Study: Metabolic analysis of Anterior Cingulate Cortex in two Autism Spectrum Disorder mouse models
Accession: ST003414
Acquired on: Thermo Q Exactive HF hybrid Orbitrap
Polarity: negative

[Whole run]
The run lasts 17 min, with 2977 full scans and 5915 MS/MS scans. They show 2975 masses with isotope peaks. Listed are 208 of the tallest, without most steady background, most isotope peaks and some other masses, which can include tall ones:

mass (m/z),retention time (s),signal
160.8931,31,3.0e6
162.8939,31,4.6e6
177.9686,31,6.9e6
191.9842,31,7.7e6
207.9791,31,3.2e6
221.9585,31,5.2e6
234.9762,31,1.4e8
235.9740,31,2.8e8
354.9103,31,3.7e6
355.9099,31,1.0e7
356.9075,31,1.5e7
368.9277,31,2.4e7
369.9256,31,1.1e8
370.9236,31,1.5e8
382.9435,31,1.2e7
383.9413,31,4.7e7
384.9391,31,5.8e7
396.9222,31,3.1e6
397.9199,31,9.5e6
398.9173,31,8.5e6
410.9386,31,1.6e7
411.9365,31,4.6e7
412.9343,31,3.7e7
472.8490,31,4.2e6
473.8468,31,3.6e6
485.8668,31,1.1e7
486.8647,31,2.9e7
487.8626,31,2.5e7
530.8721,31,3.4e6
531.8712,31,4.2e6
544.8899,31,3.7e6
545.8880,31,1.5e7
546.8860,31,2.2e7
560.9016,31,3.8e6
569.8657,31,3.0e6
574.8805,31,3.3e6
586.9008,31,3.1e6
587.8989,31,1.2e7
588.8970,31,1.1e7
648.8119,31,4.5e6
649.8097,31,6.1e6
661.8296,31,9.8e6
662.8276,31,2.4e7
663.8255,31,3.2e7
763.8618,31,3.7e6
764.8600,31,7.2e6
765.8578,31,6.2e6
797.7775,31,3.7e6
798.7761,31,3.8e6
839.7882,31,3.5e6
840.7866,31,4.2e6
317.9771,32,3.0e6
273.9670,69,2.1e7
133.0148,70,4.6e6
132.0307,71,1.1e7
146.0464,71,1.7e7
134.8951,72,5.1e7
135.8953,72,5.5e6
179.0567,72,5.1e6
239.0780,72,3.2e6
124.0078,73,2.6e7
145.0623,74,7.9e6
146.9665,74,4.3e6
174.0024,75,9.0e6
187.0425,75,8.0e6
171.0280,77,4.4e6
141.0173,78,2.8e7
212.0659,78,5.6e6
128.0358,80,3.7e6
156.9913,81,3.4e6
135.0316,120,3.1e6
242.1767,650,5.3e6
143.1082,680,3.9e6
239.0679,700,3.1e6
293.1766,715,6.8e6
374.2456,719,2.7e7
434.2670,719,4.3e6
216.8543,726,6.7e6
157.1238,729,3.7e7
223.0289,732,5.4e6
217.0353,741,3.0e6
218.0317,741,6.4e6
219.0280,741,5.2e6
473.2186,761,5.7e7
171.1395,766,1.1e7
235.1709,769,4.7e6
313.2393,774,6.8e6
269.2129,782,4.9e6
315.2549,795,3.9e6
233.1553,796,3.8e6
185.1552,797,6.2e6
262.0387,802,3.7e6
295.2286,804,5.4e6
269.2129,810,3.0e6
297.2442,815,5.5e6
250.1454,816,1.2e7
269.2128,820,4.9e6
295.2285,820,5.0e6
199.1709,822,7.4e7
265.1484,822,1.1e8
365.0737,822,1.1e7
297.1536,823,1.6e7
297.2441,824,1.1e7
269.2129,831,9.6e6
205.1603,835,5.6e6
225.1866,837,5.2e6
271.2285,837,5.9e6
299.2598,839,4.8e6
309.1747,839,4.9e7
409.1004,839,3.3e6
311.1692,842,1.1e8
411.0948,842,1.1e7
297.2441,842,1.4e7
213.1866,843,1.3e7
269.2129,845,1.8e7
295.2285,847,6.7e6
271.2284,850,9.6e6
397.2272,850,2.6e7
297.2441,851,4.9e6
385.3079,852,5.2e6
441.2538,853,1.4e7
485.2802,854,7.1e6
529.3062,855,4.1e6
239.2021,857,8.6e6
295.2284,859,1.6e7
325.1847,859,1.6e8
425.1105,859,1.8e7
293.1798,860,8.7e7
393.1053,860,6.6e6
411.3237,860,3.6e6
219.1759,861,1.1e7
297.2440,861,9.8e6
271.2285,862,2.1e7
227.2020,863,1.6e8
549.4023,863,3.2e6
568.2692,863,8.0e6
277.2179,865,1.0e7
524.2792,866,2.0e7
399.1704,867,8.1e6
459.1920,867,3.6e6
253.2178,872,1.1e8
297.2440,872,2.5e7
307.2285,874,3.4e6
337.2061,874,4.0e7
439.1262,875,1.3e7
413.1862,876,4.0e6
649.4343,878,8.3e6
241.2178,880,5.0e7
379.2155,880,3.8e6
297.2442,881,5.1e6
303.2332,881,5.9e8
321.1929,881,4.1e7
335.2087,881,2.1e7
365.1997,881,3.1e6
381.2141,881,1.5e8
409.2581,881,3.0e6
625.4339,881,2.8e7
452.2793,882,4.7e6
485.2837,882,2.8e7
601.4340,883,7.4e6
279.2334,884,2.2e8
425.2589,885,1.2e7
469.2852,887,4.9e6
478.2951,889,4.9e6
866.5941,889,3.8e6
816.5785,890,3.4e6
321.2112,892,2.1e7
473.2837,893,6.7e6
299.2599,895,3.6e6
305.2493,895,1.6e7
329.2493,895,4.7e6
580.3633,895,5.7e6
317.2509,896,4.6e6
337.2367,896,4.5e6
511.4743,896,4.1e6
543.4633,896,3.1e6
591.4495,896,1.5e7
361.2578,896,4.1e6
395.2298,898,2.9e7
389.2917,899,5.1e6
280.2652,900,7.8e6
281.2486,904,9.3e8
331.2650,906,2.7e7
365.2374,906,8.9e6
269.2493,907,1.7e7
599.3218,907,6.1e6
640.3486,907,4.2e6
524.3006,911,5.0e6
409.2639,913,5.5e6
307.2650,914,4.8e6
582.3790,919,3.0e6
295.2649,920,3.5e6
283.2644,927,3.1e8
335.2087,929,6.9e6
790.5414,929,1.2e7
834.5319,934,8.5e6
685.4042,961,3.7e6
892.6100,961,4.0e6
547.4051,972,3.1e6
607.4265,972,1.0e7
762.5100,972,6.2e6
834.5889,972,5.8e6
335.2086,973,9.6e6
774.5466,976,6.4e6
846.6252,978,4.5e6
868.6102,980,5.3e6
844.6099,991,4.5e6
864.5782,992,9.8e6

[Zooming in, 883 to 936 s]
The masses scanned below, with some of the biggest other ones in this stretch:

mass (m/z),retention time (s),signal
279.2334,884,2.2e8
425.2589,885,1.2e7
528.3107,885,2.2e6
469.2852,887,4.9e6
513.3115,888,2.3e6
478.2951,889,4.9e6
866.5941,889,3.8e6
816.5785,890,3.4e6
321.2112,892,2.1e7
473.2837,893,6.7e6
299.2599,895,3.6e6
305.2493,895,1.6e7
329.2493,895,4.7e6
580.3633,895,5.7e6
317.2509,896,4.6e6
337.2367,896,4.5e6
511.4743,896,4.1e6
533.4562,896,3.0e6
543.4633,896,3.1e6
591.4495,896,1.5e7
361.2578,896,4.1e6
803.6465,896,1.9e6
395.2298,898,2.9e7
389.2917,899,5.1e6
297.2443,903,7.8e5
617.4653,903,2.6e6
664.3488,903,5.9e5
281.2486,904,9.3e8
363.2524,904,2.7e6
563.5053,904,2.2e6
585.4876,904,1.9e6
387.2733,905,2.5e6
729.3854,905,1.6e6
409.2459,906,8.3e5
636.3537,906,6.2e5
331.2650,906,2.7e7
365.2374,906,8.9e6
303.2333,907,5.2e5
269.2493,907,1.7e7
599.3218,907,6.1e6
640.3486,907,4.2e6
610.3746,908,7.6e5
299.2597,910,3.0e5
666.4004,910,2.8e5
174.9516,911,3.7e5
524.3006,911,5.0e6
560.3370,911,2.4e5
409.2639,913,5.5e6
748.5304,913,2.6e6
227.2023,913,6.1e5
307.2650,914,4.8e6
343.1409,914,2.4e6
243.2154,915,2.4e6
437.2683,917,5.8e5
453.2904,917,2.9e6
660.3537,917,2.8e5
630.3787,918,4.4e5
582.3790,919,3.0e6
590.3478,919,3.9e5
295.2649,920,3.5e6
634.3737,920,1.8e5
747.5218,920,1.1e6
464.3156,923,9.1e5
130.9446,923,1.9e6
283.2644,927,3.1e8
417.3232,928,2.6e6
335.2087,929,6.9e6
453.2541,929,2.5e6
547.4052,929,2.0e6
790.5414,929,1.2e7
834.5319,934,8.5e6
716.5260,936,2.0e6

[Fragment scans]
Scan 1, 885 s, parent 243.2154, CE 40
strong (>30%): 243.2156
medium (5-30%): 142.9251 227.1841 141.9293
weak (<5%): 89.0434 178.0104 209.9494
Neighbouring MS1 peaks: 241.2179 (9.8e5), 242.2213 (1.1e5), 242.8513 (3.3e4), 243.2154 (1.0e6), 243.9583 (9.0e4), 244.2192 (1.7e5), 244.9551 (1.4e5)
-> Ion formula probably C15H29O2-. What was isolated is the M+2 isotope of that ion.

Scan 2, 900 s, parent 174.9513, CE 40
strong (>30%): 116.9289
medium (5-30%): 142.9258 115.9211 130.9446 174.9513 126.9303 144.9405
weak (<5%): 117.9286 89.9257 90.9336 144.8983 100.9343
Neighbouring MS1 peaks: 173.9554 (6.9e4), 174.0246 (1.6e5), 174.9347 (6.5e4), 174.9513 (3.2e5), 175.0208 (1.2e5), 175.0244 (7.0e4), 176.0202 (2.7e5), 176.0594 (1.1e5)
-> Likely inorganic or metal-containing ion. (p = 0.80)

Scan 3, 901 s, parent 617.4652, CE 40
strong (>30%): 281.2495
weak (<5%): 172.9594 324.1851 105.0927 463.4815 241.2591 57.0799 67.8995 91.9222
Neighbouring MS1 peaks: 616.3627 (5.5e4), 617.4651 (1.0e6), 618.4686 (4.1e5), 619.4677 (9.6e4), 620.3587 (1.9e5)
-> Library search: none. Tentative formulas, best first: C34H65O9-, score 0.84.

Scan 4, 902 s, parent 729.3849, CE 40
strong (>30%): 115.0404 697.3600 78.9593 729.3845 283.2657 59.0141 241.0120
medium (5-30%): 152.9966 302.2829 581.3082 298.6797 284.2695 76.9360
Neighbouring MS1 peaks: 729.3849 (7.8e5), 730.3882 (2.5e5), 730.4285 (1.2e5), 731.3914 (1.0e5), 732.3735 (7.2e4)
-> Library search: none. No confident formula.

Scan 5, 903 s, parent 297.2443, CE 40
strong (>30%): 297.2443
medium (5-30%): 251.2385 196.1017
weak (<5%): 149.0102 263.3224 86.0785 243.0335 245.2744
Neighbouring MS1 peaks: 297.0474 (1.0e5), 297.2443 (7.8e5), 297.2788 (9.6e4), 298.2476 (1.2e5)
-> The ion is C18H33O3-.

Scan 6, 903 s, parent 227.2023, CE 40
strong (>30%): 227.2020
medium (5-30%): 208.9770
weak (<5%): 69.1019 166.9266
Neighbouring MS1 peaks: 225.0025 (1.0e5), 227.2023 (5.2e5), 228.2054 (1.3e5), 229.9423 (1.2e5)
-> Ion formula probably C14H27O2-.

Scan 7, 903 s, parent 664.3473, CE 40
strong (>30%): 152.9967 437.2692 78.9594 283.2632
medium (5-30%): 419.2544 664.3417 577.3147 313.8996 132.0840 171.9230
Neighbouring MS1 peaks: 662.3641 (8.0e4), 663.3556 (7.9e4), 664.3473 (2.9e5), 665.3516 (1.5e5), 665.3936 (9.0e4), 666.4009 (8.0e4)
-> A weak lead: PS 25:2;O2, C31H56NO12P, [M-H]-. (p = 0.52).
Peaks:
- m/z 664.3417 C31H55NO12P- precursor
- m/z 577.3147 C28H50O10P- loss of C3H5NO2
- m/z 437.2692 C21H42O7P-
- m/z 152.9967 C3H6O5P-
- m/z 78.9594 O3P-

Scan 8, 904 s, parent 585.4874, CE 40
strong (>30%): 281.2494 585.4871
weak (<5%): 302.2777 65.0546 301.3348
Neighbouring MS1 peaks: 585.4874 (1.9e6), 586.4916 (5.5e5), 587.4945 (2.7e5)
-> [M+Na-2H]- of C36H68O4; a weak lead is FAHFA 36:1, CCCCCCCCC=CCCCCCCCC(=O)OC(CCCCCCCCC)CCCCCCCC(=O)O or something close to it. Another ion of the same compound would help confirm this. (p = 0.50).
Peaks:
- m/z 585.4871 C36H66NaO4- precursor
- m/z 281.2494 C18H33O2-

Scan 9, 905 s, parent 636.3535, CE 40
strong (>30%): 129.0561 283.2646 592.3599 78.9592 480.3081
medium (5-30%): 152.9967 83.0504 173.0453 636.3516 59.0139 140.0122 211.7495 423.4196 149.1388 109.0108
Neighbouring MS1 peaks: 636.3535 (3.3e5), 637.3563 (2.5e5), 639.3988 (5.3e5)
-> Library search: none. No confident formula.

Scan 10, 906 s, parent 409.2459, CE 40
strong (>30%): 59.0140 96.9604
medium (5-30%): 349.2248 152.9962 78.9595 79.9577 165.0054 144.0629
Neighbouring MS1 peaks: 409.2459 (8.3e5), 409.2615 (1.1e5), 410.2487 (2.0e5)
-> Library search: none. No confident formula. Mass differences fit C2H4O2 to 349.2248.

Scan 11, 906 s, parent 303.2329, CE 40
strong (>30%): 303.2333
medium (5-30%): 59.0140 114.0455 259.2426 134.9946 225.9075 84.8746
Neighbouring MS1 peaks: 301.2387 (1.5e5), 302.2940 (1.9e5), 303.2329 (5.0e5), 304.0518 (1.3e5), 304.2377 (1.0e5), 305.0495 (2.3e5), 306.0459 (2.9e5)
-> The ion is C20H31O2-. This scan alone may not settle the call.

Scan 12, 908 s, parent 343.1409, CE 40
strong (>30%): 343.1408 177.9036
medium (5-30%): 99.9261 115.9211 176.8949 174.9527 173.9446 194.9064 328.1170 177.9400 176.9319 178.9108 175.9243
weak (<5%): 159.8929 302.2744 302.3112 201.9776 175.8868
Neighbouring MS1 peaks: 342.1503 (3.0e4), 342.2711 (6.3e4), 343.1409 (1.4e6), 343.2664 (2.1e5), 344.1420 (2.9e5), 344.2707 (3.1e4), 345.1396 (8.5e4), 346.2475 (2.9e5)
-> Likely metal adduct ion. (p = 0.76)

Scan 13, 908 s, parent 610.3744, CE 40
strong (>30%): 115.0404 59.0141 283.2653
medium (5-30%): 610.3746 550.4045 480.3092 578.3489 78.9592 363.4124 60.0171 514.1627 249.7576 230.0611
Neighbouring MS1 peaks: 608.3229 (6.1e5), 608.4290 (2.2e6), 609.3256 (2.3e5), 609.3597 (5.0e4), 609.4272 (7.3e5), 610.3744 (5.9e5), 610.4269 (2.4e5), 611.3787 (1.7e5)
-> Ion formula probably C29H57NO10P-. Another ion of the same compound would help confirm this. (p = 0.70).
Peaks:
- m/z 610.3746 C29H57NO10P- precursor
- m/z 578.3489 C28H53NO9P- loss of CH4O
- m/z 480.3092 C27H44O7-•
- m/z 283.2653 C18H35O2-
- m/z 115.0404 C5H7O3-
- m/z 78.9592 O3P-
- m/z 59.0141 C2H3O2-

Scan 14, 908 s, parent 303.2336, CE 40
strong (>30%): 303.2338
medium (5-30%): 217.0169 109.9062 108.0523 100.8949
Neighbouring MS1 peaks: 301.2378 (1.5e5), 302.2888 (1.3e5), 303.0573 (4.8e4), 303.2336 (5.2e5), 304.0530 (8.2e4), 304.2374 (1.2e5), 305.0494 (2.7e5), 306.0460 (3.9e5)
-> Ion formula probably C20H31O2-. Possibly formed in the source.

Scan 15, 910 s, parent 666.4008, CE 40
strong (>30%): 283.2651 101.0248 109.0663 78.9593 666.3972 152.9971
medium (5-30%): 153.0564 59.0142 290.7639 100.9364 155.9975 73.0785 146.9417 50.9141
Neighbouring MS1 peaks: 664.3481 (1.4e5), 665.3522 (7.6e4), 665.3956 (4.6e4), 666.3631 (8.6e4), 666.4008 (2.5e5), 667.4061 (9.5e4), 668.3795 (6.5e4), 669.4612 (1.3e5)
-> Ion formula probably C32H61NO11P-. Another ion of the same compound would help confirm this. (p = 0.84).
Peaks:
- m/z 666.3972 C32H61NO11P- precursor
- m/z 283.2651 C18H35O2-
- m/z 153.0564 C8H9O3-
- m/z 152.9971 C3H6O5P-
- m/z 109.0663 C7H9O-
- m/z 101.0248 C4H5O3-
- m/z 78.9593 O3P-
- m/z 59.0142 C2H3O2-

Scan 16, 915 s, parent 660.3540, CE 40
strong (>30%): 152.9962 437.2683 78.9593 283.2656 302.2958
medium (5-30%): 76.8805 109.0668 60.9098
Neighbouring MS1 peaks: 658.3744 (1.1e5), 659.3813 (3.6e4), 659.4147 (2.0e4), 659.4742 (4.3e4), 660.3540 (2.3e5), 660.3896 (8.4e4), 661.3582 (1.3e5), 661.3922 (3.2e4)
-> Ion formula probably C32H55NO11P-. (p = 0.61).
Peaks:
- m/z 437.2683 C21H42O7P-
- m/z 283.2656 C18H35O2-
- m/z 152.9962 C3H6O5P-
- m/z 109.0668 C7H9O-
- m/z 78.9593 O3P-

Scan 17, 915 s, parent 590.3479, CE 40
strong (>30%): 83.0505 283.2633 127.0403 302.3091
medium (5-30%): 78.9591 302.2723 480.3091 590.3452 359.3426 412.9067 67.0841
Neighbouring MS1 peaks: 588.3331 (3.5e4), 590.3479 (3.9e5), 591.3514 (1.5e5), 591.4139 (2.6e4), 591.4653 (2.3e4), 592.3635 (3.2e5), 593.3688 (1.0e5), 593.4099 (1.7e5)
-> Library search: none. No confident formula.

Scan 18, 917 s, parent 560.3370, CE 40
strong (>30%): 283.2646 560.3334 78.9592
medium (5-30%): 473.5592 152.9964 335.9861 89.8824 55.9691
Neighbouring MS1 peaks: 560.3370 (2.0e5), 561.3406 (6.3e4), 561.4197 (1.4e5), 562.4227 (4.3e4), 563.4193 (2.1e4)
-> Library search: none. Tentative formulas, best first: C28H51NO8P-, score 0.73. The first would be C28H52NO8P as [M-H]-. Under C28H51NO8P-: fragments: 283.2646 C18H35O2-, 152.9964 C3H6O5P-, 78.9592 O3P-.

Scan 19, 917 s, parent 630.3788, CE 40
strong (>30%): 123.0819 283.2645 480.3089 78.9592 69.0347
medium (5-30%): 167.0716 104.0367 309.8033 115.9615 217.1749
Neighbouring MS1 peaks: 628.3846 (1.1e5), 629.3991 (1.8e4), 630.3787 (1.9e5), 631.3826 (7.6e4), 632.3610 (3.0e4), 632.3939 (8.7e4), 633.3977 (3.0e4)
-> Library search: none. No confident formula.

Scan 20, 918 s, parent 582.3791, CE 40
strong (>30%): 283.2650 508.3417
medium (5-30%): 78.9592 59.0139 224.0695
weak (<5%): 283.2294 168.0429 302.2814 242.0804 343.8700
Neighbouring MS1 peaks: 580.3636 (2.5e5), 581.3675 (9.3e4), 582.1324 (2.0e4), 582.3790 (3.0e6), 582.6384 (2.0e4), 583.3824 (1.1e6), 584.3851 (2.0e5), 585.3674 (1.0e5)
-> LPC 18:0, C26H54NO7P, [M+CH3COO]- (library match). Branching and the place of the chain on the backbone are not determined.
Peaks:
- m/z 508.3417 C25H51NO7P- loss of C3H6O2
- m/z 283.2650 C18H35O2-
- m/z 242.0804 C7H17NO6P-
- m/z 224.0695 C7H15NO5P-
- m/z 168.0429 C4H11NO4P-
- m/z 78.9592 O3P-

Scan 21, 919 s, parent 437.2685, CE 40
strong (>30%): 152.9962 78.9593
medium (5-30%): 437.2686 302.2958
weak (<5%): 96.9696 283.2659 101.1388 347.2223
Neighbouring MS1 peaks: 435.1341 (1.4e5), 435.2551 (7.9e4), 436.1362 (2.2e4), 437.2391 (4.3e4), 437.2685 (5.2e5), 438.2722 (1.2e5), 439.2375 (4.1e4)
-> The ion is C21H42O7P-. Possibly formed in the source. (p = 1.00).
Peaks:
- m/z 437.2686 C21H42O7P- precursor
- m/z 152.9962 C3H6O5P-
- m/z 78.9593 O3P-

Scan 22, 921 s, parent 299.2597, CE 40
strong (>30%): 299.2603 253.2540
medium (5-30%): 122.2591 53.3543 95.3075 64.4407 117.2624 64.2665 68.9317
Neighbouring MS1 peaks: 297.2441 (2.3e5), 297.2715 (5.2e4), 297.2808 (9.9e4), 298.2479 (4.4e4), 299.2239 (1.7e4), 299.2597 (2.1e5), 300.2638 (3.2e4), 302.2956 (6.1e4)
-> The ion is C18H35O3-. This scan alone may not settle the call.

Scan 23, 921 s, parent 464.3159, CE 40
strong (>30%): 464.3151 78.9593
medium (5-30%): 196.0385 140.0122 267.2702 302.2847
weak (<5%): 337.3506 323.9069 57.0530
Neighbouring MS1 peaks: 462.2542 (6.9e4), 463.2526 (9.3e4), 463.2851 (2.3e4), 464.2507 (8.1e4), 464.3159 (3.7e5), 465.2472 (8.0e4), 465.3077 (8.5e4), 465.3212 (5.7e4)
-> The ion is C23H47NO6P-. (p = 1.00). Likely class: Glycerophospholipids.
Peaks:
- m/z 464.3151 C23H47NO6P- precursor
- m/z 267.2702 C18H35O-
- m/z 196.0385 C5H11NO5P-
- m/z 140.0122 C2H7NO4P-
- m/z 78.9593 O3P-

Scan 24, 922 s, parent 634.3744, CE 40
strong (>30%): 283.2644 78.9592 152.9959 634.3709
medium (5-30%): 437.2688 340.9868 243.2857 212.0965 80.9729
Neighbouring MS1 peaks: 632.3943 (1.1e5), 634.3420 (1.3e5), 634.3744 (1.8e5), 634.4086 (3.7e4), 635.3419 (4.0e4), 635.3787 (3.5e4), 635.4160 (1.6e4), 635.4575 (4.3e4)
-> Ion formula probably C31H57NO10P-. (p = 0.72). Likely class: Glycerophospholipids.
Peaks:
- m/z 634.3709 C31H57NO10P- precursor
- m/z 437.2688 C21H42O7P-
- m/z 283.2644 C18H35O2-
- m/z 152.9959 C3H6O5P-
- m/z 78.9592 O3P-

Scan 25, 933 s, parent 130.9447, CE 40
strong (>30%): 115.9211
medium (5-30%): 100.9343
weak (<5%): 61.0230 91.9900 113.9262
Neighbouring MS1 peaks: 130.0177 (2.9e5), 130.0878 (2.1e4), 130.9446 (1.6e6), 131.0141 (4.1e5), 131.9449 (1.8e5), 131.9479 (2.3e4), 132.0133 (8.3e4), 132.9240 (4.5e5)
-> Likely inorganic or metal-containing ion. (p = 0.80)

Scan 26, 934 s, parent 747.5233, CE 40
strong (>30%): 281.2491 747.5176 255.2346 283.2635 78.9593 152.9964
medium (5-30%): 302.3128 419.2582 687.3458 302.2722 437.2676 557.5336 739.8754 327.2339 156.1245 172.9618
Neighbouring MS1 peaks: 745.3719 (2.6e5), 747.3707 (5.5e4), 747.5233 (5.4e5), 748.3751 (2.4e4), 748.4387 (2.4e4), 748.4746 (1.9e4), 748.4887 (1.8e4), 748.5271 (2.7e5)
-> Ion formula probably C40H76O10P-. (p = 0.79). Likely class: Glycerophospholipids.
Peaks:
- m/z 747.5176 C40H76O10P- precursor
- m/z 437.2676 C21H42O7P-
- m/z 419.2582 C21H40O6P-
- m/z 327.2339 C22H31O2-
- m/z 281.2491 C18H33O2-
- m/z 255.2346 C16H31O2-
- m/z 152.9964 C3H6O5P-
- m/z 78.9593 O3P-

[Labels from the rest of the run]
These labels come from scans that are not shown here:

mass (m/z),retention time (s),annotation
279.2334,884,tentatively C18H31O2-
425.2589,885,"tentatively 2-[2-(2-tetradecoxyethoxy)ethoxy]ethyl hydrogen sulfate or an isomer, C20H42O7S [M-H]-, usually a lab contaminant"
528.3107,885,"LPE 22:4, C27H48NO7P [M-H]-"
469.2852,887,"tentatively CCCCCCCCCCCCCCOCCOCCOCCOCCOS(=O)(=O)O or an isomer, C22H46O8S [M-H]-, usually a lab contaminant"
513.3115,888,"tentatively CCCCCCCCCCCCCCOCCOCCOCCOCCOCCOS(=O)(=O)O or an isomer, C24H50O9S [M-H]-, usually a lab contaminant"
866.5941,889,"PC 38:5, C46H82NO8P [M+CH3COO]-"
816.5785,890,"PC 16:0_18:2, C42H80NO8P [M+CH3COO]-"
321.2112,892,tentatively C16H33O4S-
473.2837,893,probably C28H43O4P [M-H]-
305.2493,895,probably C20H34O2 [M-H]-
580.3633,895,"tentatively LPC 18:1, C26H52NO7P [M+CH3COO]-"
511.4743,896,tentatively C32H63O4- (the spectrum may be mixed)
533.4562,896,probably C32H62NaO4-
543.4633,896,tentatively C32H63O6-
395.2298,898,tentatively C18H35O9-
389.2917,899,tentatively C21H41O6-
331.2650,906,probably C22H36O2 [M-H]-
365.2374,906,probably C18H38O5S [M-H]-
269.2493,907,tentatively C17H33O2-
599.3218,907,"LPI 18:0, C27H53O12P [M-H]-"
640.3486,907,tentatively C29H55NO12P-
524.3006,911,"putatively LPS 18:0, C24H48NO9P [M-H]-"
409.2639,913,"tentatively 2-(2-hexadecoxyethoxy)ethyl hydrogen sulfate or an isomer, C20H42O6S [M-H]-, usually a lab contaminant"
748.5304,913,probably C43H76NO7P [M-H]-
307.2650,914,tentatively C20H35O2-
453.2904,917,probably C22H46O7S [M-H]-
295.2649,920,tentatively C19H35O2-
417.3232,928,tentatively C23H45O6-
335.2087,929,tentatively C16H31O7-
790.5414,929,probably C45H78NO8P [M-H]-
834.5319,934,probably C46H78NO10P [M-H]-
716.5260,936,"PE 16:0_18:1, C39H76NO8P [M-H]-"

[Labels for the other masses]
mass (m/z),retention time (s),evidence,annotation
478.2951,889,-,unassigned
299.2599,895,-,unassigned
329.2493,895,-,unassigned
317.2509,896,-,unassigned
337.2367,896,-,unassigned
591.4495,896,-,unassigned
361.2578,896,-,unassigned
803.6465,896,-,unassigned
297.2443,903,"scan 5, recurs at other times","probably C18H33O3- (perhaps background, or a peak's tail)"
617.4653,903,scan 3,unassigned
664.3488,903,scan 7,"tentatively PS 25:2;O2, C31H56NO12P [M-H]-"
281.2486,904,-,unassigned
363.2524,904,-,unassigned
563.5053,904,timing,probably [M-H]- of the molecule that gives 585.4876 (tentatively FAHFA 36:1 or an isomer)
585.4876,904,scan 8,"tentatively FAHFA 36:1 or an isomer, C36H68O4 [M+Na-2H]-"
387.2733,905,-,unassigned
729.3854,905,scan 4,unassigned
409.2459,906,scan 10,unassigned
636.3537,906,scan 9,unassigned
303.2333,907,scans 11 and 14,probably C20H31O2-
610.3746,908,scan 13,tentatively C29H57NO10P-
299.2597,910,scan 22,probably C18H35O3-
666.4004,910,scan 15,tentatively C32H61NO11P-
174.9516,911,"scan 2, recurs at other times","probably an inorganic or metal-containing ion (perhaps background, or a peak's tail)"
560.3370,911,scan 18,unassigned
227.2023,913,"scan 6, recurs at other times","tentatively C14H27O2- (perhaps background, or a peak's tail)"
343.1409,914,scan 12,probably a metal adduct ion
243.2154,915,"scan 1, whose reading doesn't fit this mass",unassigned
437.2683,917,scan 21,C21H42O7P-
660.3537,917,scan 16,tentatively C32H55NO11P-
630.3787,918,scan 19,unassigned
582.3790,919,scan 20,"putatively LPC 18:0, C26H54NO7P [M+CH3COO]-"
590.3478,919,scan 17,unassigned
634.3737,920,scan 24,tentatively C31H57NO10P-
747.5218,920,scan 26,tentatively C40H76O10P-
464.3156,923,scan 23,C23H47NO6P-
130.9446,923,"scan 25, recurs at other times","probably an inorganic or metal-containing ion (perhaps background, or a peak's tail)"
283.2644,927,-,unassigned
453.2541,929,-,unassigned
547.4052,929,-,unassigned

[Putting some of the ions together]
- At 904 s, 2 masses probably come from one molecule, tentatively FAHFA 36:1 or an isomer (C36H68O4): 585.4876 [M+Na-2H]- and 563.5053 [M-H]-.